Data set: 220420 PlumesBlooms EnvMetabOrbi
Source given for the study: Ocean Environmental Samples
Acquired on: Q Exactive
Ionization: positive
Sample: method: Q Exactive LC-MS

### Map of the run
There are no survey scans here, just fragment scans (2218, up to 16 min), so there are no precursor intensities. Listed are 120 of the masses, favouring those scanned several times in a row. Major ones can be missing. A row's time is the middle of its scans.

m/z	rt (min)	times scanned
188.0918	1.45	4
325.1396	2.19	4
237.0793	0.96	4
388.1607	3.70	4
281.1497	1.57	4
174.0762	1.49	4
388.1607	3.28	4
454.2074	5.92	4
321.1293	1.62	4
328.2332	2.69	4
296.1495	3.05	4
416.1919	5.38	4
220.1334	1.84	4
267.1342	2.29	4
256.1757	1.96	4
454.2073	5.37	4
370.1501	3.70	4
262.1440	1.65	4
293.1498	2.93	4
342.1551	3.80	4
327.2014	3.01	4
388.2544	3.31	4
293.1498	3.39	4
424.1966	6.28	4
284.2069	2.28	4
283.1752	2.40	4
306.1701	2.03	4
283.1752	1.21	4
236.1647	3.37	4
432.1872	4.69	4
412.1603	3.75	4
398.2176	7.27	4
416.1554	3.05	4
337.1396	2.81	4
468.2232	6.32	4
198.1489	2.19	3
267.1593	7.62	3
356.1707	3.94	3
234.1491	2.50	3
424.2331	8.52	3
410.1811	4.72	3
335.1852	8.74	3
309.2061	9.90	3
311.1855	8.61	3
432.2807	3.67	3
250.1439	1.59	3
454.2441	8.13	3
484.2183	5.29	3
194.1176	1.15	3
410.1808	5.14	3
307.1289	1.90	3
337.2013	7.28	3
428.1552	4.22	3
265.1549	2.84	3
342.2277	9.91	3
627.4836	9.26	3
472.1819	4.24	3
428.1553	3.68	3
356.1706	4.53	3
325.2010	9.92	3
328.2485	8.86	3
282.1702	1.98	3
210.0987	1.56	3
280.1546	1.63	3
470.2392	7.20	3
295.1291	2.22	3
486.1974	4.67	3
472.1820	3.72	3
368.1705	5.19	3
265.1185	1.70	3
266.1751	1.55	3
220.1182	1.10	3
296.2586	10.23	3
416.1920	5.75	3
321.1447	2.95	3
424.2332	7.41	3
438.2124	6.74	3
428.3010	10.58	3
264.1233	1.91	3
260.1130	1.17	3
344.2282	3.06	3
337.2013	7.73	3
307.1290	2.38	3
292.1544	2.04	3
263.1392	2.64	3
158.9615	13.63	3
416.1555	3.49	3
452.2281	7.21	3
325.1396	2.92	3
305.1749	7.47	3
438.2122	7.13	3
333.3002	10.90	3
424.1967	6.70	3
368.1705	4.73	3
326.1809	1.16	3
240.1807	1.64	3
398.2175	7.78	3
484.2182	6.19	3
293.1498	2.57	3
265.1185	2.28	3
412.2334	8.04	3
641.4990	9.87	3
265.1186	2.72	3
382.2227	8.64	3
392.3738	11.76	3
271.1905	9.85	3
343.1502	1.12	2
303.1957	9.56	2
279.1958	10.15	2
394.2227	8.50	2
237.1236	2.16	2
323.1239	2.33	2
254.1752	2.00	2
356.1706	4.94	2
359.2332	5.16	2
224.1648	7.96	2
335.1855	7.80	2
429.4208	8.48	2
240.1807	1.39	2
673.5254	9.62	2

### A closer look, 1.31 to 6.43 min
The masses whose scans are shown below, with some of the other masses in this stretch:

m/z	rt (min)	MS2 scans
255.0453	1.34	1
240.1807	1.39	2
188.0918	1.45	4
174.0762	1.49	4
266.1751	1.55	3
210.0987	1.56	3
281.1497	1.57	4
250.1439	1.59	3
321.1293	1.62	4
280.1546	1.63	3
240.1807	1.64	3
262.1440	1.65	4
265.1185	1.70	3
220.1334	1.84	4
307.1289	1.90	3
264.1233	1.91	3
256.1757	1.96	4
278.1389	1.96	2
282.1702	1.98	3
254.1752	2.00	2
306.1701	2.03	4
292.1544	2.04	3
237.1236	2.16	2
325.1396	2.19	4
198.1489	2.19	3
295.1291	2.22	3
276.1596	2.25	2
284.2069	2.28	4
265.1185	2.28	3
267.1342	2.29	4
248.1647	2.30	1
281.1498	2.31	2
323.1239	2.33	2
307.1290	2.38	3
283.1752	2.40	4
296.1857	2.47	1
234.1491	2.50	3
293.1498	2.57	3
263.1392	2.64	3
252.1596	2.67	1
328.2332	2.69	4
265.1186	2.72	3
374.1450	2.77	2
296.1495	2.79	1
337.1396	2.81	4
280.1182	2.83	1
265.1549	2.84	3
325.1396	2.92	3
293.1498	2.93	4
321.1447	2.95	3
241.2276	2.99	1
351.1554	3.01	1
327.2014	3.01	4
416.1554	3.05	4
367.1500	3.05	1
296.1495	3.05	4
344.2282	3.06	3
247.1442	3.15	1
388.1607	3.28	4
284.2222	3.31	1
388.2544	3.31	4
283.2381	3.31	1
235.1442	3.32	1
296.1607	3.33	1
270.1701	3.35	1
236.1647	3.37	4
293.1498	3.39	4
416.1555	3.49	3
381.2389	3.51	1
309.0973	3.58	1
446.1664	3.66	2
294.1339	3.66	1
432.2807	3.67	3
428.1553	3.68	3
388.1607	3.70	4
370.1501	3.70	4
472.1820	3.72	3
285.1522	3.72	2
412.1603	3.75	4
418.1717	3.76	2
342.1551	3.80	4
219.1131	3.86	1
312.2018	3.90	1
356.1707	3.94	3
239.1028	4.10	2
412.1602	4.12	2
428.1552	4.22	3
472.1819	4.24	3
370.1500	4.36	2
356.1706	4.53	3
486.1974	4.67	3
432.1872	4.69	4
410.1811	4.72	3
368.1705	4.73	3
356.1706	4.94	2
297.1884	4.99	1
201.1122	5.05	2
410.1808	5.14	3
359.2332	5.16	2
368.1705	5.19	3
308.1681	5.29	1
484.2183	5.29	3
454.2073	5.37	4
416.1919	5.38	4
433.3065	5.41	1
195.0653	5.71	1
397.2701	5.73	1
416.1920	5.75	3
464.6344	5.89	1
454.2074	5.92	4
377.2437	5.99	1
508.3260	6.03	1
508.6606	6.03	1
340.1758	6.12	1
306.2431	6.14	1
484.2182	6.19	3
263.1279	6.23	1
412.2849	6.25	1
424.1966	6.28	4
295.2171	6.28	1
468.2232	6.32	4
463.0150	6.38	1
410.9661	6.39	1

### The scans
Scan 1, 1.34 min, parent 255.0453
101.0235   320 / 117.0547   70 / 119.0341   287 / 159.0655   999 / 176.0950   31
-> Small ions: 101.0235 C4H5O3+. Candidate ion formulas, none certain: C8H16O5PS+ 0.19.

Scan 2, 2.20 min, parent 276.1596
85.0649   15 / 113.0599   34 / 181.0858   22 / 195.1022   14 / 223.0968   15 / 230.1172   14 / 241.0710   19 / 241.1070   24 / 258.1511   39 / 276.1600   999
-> Composition C16H22NO3+; not identified further. Confidence 1.00.
Assigned peaks:
  85.0649 = C5H9O+
  113.0599 = C6H9O2+
  181.0858 = C10H13O3+
  195.1022 = C11H15O3+
  230.1172 = C14H16NO2+
  276.1600 = C16H22NO3+ precursor

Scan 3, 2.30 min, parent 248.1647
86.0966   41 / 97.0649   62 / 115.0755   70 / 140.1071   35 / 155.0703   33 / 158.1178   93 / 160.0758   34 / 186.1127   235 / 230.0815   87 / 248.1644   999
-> Best ion formula, uncertain: C15H22NO2+.

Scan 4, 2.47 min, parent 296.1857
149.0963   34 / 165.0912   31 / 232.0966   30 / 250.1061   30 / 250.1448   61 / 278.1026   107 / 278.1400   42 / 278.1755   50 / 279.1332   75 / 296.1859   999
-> Best ion formula, uncertain: C16H26NO4+. Confidence 0.72.
Assigned peaks:
  149.0963 = C10H13O+
  165.0912 = C10H13O2+
  250.1448 = C14H20NO3+
  278.1755 = C16H24NO3+
  296.1859 = C16H26NO4+ precursor

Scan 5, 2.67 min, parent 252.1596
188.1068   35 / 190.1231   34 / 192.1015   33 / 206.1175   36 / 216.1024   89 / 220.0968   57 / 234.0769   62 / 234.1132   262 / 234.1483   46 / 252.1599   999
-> Best ion formula, uncertain: C14H22NO3+.

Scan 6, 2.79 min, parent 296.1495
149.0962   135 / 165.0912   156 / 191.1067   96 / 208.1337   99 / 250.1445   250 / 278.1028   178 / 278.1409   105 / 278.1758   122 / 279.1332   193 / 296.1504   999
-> C15H22NO5+; most likely C15H21NO5 as [M+H]+. No structure assigned. Confidence 0.86.
Assigned peaks:
  149.0962 = C10H13O+
  165.0912 = C10H13O2+
  191.1067 = C12H15O2+
  208.1337 = C12H18NO2+
  250.1445 = C14H20NO3+
  296.1504 = C15H22NO5+ precursor

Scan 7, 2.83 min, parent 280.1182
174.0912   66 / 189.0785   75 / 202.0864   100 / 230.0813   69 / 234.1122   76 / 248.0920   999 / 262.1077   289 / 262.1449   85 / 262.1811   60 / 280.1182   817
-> Likely calcium adduct ion: CaC11H23NO3Na+. Confidence 0.51.

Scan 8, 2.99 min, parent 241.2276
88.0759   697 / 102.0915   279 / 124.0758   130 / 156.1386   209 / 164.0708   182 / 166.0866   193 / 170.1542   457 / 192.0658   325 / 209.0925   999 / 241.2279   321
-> Best ion formula, uncertain: C14H29N2O+. This spectrum alone may not be enough to confirm it.

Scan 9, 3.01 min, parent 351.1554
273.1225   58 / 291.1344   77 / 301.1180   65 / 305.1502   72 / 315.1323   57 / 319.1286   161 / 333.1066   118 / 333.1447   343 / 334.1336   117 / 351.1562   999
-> Best ion formula, uncertain: C17H23N2O6+. Confidence 0.75.
Assigned peaks:
  291.1344 = C15H19N2O4+
  301.1180 = C16H17N2O4+
  305.1502 = C16H21N2O4+
  319.1286 = C16H19N2O5+
  333.1447 = C17H21N2O5+
  351.1562 = C17H23N2O6+ precursor

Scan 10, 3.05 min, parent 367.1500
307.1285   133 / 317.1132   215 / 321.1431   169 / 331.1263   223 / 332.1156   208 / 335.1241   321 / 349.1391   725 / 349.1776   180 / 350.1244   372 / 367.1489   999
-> Composition C17H23N2O7+; not identified further. A better scan would help confirm this. Confidence 0.95.
Assigned peaks:
  307.1285 = C15H19N2O5+
  317.1132 = C16H17N2O5+
  335.1241 = C16H19N2O6+
  349.1391 = C17H21N2O6+
  350.1244 = C17H20NO7+
  367.1489 = C17H23N2O7+ precursor

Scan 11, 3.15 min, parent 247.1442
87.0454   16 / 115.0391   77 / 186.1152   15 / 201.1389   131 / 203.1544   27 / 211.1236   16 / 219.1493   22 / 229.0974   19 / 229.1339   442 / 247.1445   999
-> Composition C14H19N2O2+; not identified further. Confidence 0.98.
Assigned peaks:
  201.1389 = C13H17N2+
  203.1544 = C13H19N2+
  219.1493 = C13H19N2O+
  229.1339 = C14H17N2O+
  247.1445 = C14H19N2O2+ precursor

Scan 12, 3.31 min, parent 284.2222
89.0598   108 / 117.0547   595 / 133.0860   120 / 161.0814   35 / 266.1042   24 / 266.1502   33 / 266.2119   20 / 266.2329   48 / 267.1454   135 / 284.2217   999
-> Composition C16H30NO3+; not identified further. This ion alone may not settle the call. Confidence 0.94.
Assigned peaks:
  117.0547 = C5H9O3+
  284.2217 = C16H30NO3+ precursor

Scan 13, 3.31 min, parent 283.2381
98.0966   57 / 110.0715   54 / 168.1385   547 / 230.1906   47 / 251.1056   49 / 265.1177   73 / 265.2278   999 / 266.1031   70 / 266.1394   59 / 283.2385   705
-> Best ion formula, uncertain: C16H31N2O2+. This ion alone may not settle the call. Confidence 0.68.
Assigned peaks:
  98.0966 = C6H12N+
  168.1385 = C10H18NO+
  230.1906 = C16H24N+
  265.2278 = C16H29N2O+
  283.2385 = C16H31N2O2+ precursor

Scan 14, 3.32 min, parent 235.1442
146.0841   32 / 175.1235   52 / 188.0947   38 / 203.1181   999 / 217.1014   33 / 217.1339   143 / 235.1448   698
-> C13H19N2O2+; most likely C13H18N2O2 as [M+H]+. No structure assigned. Confidence 0.73.
Assigned peaks:
  175.1235 = C11H15N2+
  203.1181 = C12H15N2O+
  217.1339 = C13H17N2O+
  235.1448 = C13H19N2O2+ precursor

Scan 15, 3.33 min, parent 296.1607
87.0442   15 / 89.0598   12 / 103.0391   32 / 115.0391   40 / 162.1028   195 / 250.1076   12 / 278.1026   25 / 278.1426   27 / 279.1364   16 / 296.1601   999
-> Best ion formula, uncertain: C14H22N3O4+. This ion alone may not settle the call. Confidence 0.84.
Assigned peaks:
  87.0442 = C4H7O2+
  103.0391 = C4H7O3+
  115.0391 = C5H7O3+
  162.1028 = C9H12N3+
  250.1076 = C13H16NO4+
  296.1601 = C14H22N3O4+ precursor

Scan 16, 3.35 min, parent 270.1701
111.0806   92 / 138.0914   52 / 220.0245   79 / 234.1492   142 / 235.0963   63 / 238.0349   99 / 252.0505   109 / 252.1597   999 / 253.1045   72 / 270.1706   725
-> C14H24NO4+; most likely C14H23NO4 as [M+H]+. No structure assigned. Confidence 0.80.
Assigned peaks:
  111.0806 = C7H11O+
  138.0914 = C8H12NO+
  234.1492 = C14H20NO2+
  252.1597 = C14H22NO3+
  270.1706 = C14H24NO4+ precursor

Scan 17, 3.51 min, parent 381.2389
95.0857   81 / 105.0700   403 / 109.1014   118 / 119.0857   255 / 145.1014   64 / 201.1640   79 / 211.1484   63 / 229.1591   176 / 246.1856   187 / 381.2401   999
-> Best ion formula, uncertain: C20H33N2O5+. This ion alone may not settle the call. Confidence 0.71.
Assigned peaks:
  95.0857 = C7H11+
  105.0700 = C8H9+
  109.1014 = C8H13+
  119.0857 = C9H11+
  145.1014 = C11H13+
  201.1640 = C15H21+
  229.1591 = C16H21O+
  246.1856 = C16H24NO+
  381.2401 = C20H33N2O5+ precursor

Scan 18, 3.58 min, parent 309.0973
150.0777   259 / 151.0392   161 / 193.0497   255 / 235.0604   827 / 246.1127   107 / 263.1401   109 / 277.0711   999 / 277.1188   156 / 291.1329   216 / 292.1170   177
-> C15H17O7+; most likely C15H16O7 as [M+H]+. No structure assigned. Confidence 0.96.
Assigned peaks:
  151.0392 = C8H7O3+
  193.0497 = C10H9O4+
  235.0604 = C12H11O5+
  277.0711 = C14H13O6+

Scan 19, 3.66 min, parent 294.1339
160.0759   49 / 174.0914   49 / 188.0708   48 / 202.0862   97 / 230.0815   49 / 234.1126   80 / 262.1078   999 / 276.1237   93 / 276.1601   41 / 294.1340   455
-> C15H20NO5+; most likely C15H19NO5 as [M+H]+. No structure assigned. Confidence 0.91.
Assigned peaks:
  160.0759 = C10H10NO+
  174.0914 = C11H12NO+
  188.0708 = C11H10NO2+
  202.0862 = C12H12NO2+
  230.0815 = C13H12NO3+
  234.1126 = C13H16NO3+
  262.1078 = C14H16NO4+
  276.1237 = C15H18NO4+
  294.1340 = C15H20NO5+ precursor

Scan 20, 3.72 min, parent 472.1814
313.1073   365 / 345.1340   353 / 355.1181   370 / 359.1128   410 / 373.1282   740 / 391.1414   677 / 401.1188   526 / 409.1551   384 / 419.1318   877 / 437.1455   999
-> C21H30NO11+; most likely C21H26O11 as [M+NH4]+. No structure assigned. Confidence 0.97.
Assigned peaks:
  313.1073 = C18H17O5+
  345.1340 = C19H21O6+
  355.1181 = C20H19O6+
  359.1128 = C19H19O7+
  373.1282 = C20H21O7+
  437.1455 = C21H25O10+

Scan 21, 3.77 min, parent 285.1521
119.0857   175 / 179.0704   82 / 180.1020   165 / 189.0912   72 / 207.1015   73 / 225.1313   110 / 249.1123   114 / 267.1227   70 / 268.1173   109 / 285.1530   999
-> Best ion formula, uncertain: C15H25O3S+. A better scan would help confirm this. Confidence 0.83.
Assigned peaks:
  119.0857 = C9H11+
  179.0704 = C10H11O3+
  189.0912 = C12H13O2+
  207.1015 = C12H15O3+
  225.1313 = C13H21OS+
  285.1530 = C15H25O3S+ precursor

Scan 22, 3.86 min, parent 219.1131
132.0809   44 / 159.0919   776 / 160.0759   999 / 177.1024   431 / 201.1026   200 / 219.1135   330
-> C12H15N2O2+; most likely C12H14N2O2 as [M+H]+. No structure assigned. Confidence 1.00. Class: Indoles and derivatives.
Assigned peaks:
  132.0809 = C9H10N+
  159.0919 = C10H11N2+
  160.0759 = C10H10NO+
  177.1024 = C10H13N2O+
  201.1026 = C12H13N2O+
  219.1135 = C12H15N2O2+ precursor
Chance of each structure for C12H14N2O2 [M+H]+:
  N-Acetylserotonin, CC(=O)NCCc1c[nH]c2ccc(O)cc12 0.11
  3a-acetoxyl-1,2,3,3a,8,8a-hexahydropyrrolo-[2,3-b]indol, CC(=O)OC12CCNC1Nc1ccccc12 0.03
  none of these 0.86

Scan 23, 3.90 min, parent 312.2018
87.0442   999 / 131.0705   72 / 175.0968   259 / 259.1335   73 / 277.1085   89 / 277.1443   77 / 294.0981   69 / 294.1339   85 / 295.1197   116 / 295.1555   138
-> C13H30NO7+; most likely C13H26O7 as [M+NH4]+. No structure assigned. Confidence 0.98.
Assigned peaks:
  87.0442 = C4H7O2+
  131.0705 = C6H11O3+

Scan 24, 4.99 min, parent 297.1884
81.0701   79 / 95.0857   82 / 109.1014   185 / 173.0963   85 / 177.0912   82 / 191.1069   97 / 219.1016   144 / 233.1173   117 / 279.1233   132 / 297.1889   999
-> Small ions: 109.1014 C8H13+, 95.0857 C7H11+, 81.0701 C6H9+.

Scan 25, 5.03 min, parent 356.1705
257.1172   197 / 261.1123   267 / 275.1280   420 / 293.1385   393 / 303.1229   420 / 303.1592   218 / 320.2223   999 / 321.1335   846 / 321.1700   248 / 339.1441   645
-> C17H26NO7+; most likely C17H22O7 as [M+NH4]+. No structure assigned. Confidence 0.97.
Assigned peaks:
  257.1172 = C16H17O3+
  261.1123 = C15H17O4+
  275.1280 = C16H19O4+
  293.1385 = C16H21O5+
  303.1229 = C17H19O5+
  321.1335 = C17H21O6+
  339.1441 = C17H23O7+

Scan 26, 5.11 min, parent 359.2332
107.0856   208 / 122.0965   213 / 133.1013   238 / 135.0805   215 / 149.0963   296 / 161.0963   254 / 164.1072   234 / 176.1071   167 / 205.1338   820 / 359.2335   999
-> Composition C21H31N2O3+; not identified further. Confidence 0.93.
Assigned peaks:
  107.0856 = C8H11+
  122.0965 = C8H12N+
  133.1013 = C10H13+
  135.0805 = C9H11O+
  149.0963 = C10H13O+
  161.0963 = C11H13O+
  164.1072 = C10H14NO+
  176.1071 = C11H14NO+
  205.1338 = C12H17N2O+
  359.2335 = C21H31N2O3+ precursor

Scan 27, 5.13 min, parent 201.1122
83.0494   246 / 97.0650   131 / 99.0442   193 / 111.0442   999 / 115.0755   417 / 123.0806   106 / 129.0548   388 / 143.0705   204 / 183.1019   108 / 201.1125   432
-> Composition C10H17O4+; not identified further. Confidence 1.00.
Assigned peaks:
  83.0494 = C5H7O+
  97.0650 = C6H9O+
  99.0442 = C5H7O2+
  111.0442 = C6H7O2+
  115.0755 = C6H11O2+
  123.0806 = C8H11O+
  129.0548 = C6H9O3+
  143.0705 = C7H11O3+
  183.1019 = C10H15O3+
  201.1125 = C10H17O4+ precursor

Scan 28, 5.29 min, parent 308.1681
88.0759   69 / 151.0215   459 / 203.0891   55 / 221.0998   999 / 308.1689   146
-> Composition C17H26NO2S+; not identified further. Confidence 0.97.
Assigned peaks:
  88.0759 = C4H10NO+
  151.0215 = C8H7OS+
  203.0891 = C13H15S+
  221.0998 = C13H17OS+
  308.1689 = C17H26NO2S+ precursor

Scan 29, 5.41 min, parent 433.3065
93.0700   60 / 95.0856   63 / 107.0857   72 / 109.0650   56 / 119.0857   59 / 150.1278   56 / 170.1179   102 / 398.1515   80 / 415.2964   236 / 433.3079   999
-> Composition C25H41N2O4+; not identified further. Confidence 0.97.
Assigned peaks:
  93.0700 = C7H9+
  95.0856 = C7H11+
  107.0857 = C8H11+
  109.0650 = C7H9O+
  119.0857 = C9H11+
  150.1278 = C10H16N+
  170.1179 = C9H16NO2+
  415.2964 = C25H39N2O3+
  433.3079 = C25H41N2O4+ precursor

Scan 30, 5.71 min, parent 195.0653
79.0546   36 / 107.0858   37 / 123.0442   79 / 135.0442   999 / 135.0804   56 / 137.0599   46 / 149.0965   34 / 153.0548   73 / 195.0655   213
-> C10H11O4+; most likely C10H10O4 as [M+H]+. No structure assigned. Confidence 0.98.
Assigned peaks:
  123.0442 = C7H7O2+
  135.0442 = C8H7O2+
  137.0599 = C8H9O2+
  153.0548 = C8H9O3+
  195.0655 = C10H11O4+ precursor
Chance of each structure for C10H10O4 [M+H]+:
  Piperonyl acetate, CC(=O)OCc1ccc2c(c1)OCO2 0.47
  none of these 0.53

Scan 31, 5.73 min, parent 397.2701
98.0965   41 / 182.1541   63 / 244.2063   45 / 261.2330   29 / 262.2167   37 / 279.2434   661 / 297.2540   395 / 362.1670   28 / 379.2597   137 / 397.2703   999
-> C21H37N2O5+; most likely C21H36N2O5 as [M+H]+. No structure assigned. Confidence 0.85.
Assigned peaks:
  98.0965 = C6H12N+
  182.1541 = C11H20NO+
  244.2063 = C17H26N+
  261.2330 = C17H29N2+
  262.2167 = C17H28NO+
  279.2434 = C17H31N2O+
  297.2540 = C17H33N2O2+
  379.2597 = C21H35N2O4+
  397.2703 = C21H37N2O5+ precursor

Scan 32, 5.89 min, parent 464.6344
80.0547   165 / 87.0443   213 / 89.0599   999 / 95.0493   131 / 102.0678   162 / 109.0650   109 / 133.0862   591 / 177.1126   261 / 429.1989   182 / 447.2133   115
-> Small ions: 133.0862 C6H13O3+, 109.0650 C7H9O+, 95.0493 C6H7O+, 89.0599 C4H9O2+, 87.0443 C4H7O2+.

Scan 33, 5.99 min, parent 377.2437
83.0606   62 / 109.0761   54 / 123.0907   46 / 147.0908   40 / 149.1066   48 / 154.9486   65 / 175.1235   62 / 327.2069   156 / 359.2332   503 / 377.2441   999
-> C21H33N2O4+; most likely C21H32N2O4 as [M+H]+. No structure assigned. Confidence 0.95.
Assigned peaks:
  83.0606 = C4H7N2+
  109.0761 = C6H9N2+
  149.1066 = C9H13N2+
  175.1235 = C11H15N2+
  327.2069 = C20H27N2O2+
  359.2332 = C21H31N2O3+
  377.2441 = C21H33N2O4+ precursor

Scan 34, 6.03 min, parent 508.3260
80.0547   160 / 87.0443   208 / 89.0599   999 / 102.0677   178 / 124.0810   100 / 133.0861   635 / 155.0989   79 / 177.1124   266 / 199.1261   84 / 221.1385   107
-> Best ion formula, uncertain: C28H46NO7+. A better scan would help confirm this. Confidence 0.54.
Assigned peaks:
  87.0443 = C4H7O2+

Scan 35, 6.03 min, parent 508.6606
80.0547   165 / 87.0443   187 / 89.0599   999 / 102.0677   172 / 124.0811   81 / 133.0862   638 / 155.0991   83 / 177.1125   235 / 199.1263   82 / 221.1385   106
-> Small ions: 133.0862 C6H13O3+, 89.0599 C4H9O2+, 87.0443 C4H7O2+.

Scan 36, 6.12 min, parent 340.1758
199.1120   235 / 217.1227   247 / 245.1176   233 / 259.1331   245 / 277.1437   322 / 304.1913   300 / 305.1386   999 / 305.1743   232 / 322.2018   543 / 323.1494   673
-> C17H26NO6+; most likely C17H22O6 as [M+NH4]+. No structure assigned. Confidence 0.85.
Assigned peaks:
  199.1120 = C14H15O+
  217.1227 = C14H17O2+
  245.1176 = C15H17O3+
  259.1331 = C16H19O3+
  277.1437 = C16H21O4+
  305.1386 = C17H21O5+
  323.1494 = C17H23O6+

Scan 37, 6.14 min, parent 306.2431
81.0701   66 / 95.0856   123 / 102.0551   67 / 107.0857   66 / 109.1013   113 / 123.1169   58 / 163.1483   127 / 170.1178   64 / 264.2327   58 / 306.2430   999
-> Composition C19H32NO2+; not identified further. Confidence 0.99.
Assigned peaks:
  81.0701 = C6H9+
  95.0856 = C7H11+
  102.0551 = C4H8NO2+
  107.0857 = C8H11+
  109.1013 = C8H13+
  123.1169 = C9H15+
  163.1483 = C12H19+
  170.1178 = C9H16NO2+
  264.2327 = C17H30NO+
  306.2430 = C19H32NO2+ precursor

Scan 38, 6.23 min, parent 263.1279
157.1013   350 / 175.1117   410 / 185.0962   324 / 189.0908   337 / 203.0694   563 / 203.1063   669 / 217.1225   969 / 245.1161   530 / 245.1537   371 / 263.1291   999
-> Composition C15H19O4+; not identified further. Confidence 1.00.
Assigned peaks:
  157.1013 = C12H13+
  175.1117 = C12H15O+
  185.0962 = C13H13O+
  189.0908 = C12H13O2+
  203.1063 = C13H15O2+
  217.1225 = C14H17O2+
  263.1291 = C15H19O4+ precursor

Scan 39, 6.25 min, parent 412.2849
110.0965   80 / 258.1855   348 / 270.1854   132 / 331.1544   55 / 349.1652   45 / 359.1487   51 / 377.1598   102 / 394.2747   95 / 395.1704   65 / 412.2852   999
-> Composition C26H38NO3+; not identified further. Confidence 0.97.
Assigned peaks:
  110.0965 = C7H12N+
  258.1855 = C17H24NO+
  270.1854 = C18H24NO+
  394.2747 = C26H36NO2+
  412.2852 = C26H38NO3+ precursor

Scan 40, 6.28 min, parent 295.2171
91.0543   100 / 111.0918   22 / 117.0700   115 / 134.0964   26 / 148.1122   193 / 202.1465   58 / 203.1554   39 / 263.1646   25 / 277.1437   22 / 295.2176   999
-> Composition C20H27N2+; not identified further. Confidence 0.99.
Assigned peaks:
  91.0543 = C7H7+
  111.0918 = C6H11N2+
  117.0700 = C9H9+
  134.0964 = C9H12N+
  148.1122 = C10H14N+
  202.1465 = C13H18N2+•
  203.1554 = C13H19N2+
  295.2176 = C20H27N2+ precursor

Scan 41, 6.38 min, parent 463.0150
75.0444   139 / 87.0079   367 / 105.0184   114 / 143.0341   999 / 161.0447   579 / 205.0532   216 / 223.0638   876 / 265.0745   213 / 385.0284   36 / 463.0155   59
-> Candidate ion formulas, none certain: C11H17N2O14P2+ 0.77. Top candidate: [M+H]+ of C11H16N2O14P2. If C11H17N2O14P2+: assigned ions: 161.0447 C6H9O5+, 143.0341 C6H7O4+, 105.0184 C3H5O4+, 87.0079 C3H3O3+, 75.0444 C3H7O2+.

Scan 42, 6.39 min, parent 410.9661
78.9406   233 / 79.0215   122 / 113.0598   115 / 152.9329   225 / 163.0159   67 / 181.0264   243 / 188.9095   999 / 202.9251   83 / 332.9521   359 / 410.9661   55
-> Reads as inorganic or metal-containing ion. Confidence 0.80.

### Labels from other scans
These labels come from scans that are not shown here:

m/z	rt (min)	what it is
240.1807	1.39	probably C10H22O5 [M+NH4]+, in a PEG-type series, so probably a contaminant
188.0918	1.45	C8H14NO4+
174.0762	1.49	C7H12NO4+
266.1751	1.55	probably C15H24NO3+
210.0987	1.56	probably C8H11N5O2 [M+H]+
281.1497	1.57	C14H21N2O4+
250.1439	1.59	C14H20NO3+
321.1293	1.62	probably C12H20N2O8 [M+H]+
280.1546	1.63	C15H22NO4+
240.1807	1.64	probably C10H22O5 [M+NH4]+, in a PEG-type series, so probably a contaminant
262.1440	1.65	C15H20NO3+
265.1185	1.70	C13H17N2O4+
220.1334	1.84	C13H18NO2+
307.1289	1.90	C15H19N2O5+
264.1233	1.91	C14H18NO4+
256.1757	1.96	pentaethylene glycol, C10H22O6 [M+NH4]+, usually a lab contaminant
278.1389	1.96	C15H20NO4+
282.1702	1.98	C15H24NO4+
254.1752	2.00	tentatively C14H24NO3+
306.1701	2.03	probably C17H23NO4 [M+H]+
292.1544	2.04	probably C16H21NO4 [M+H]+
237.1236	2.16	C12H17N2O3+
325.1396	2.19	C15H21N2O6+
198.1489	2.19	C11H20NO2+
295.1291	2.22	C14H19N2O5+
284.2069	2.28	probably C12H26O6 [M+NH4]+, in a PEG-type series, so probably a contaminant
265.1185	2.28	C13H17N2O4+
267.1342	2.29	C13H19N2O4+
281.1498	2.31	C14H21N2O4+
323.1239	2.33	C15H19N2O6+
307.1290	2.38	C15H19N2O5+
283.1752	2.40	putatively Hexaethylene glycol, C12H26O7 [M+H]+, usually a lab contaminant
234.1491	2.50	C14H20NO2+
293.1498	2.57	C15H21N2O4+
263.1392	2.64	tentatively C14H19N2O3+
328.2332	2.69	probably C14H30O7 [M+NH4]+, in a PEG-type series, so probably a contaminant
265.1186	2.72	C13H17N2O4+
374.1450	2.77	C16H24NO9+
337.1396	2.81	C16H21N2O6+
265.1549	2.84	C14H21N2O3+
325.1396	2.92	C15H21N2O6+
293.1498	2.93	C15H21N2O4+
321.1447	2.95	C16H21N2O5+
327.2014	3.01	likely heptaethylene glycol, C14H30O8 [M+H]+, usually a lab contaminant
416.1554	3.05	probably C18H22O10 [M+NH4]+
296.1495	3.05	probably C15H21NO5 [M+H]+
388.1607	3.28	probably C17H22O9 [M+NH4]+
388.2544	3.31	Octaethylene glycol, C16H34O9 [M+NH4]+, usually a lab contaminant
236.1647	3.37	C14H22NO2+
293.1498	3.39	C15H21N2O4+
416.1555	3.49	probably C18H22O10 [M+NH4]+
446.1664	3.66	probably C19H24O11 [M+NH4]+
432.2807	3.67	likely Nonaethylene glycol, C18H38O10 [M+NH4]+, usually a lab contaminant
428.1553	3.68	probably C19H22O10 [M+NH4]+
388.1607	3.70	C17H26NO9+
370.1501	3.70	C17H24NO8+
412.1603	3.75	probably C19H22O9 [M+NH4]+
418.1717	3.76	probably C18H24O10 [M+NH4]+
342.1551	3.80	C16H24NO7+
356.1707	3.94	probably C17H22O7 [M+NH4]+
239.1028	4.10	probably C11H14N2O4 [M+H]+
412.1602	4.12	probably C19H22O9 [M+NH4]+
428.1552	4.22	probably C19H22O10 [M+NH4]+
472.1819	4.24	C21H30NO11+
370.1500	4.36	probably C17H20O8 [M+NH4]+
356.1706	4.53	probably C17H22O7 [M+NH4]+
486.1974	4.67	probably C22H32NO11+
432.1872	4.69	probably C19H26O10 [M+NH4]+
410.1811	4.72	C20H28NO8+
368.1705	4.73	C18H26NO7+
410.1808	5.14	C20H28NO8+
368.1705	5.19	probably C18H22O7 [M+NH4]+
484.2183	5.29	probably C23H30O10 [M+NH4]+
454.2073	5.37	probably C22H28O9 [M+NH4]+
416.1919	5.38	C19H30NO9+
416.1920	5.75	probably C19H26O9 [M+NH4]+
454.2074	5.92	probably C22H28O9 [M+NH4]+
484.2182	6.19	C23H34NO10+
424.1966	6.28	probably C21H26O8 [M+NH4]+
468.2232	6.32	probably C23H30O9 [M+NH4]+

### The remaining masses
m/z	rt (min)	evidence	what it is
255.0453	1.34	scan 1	unlabelled
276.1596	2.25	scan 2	C16H22NO3+
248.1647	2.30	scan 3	tentatively C15H22NO2+
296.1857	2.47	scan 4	tentatively C16H26NO4+
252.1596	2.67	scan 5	tentatively C14H22NO3+
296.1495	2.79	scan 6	probably C15H21NO5 [M+H]+
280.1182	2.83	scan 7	probably a calcium adduct ion
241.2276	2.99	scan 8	tentatively C14H29N2O+
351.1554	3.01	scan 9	tentatively C17H23N2O6+
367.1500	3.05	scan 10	probably C17H23N2O7+
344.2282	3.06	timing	probably [M+NH4]+ of the molecule that gives 327.2014 (likely heptaethylene glycol), usually a lab contaminant
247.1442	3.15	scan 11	C14H19N2O2+
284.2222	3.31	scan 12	probably C16H30NO3+
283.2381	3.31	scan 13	tentatively C16H31N2O2+
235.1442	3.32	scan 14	probably C13H18N2O2 [M+H]+
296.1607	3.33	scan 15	tentatively C14H22N3O4+
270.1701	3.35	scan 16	probably C14H23NO4 [M+H]+
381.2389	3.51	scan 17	tentatively C20H33N2O5+
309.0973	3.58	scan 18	probably C15H16O7 [M+H]+
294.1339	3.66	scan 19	probably C15H19NO5 [M+H]+
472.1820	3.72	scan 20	probably C21H26O11 [M+NH4]+
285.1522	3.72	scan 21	tentatively C15H25O3S+
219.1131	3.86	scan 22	probably C12H14N2O2 [M+H]+
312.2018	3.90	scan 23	probably C13H26O7 [M+NH4]+
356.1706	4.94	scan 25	probably C17H22O7 [M+NH4]+
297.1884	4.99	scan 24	unlabelled
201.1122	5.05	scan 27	C10H17O4+
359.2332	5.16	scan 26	C21H31N2O3+
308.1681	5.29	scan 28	C17H26NO2S+
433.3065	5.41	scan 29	C25H41N2O4+
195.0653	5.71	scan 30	probably C10H10O4 [M+H]+
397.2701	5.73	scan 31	probably C21H36N2O5 [M+H]+
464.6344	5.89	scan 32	unlabelled
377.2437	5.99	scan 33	probably C21H32N2O4 [M+H]+
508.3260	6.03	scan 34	tentatively C28H46NO7+
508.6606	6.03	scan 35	unlabelled
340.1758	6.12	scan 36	probably C17H22O6 [M+NH4]+
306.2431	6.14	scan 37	C19H32NO2+
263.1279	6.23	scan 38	C15H19O4+
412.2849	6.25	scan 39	C26H38NO3+
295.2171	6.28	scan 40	C20H27N2+
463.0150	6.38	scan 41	unlabelled
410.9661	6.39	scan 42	probably an inorganic or metal-containing ion

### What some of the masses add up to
- At 3.01 min, 2 masses probably come from one molecule, likely heptaethylene glycol (C14H30O8), usually a lab contaminant: 327.2014 [M+H]+ and 344.2282 [M+NH4]+.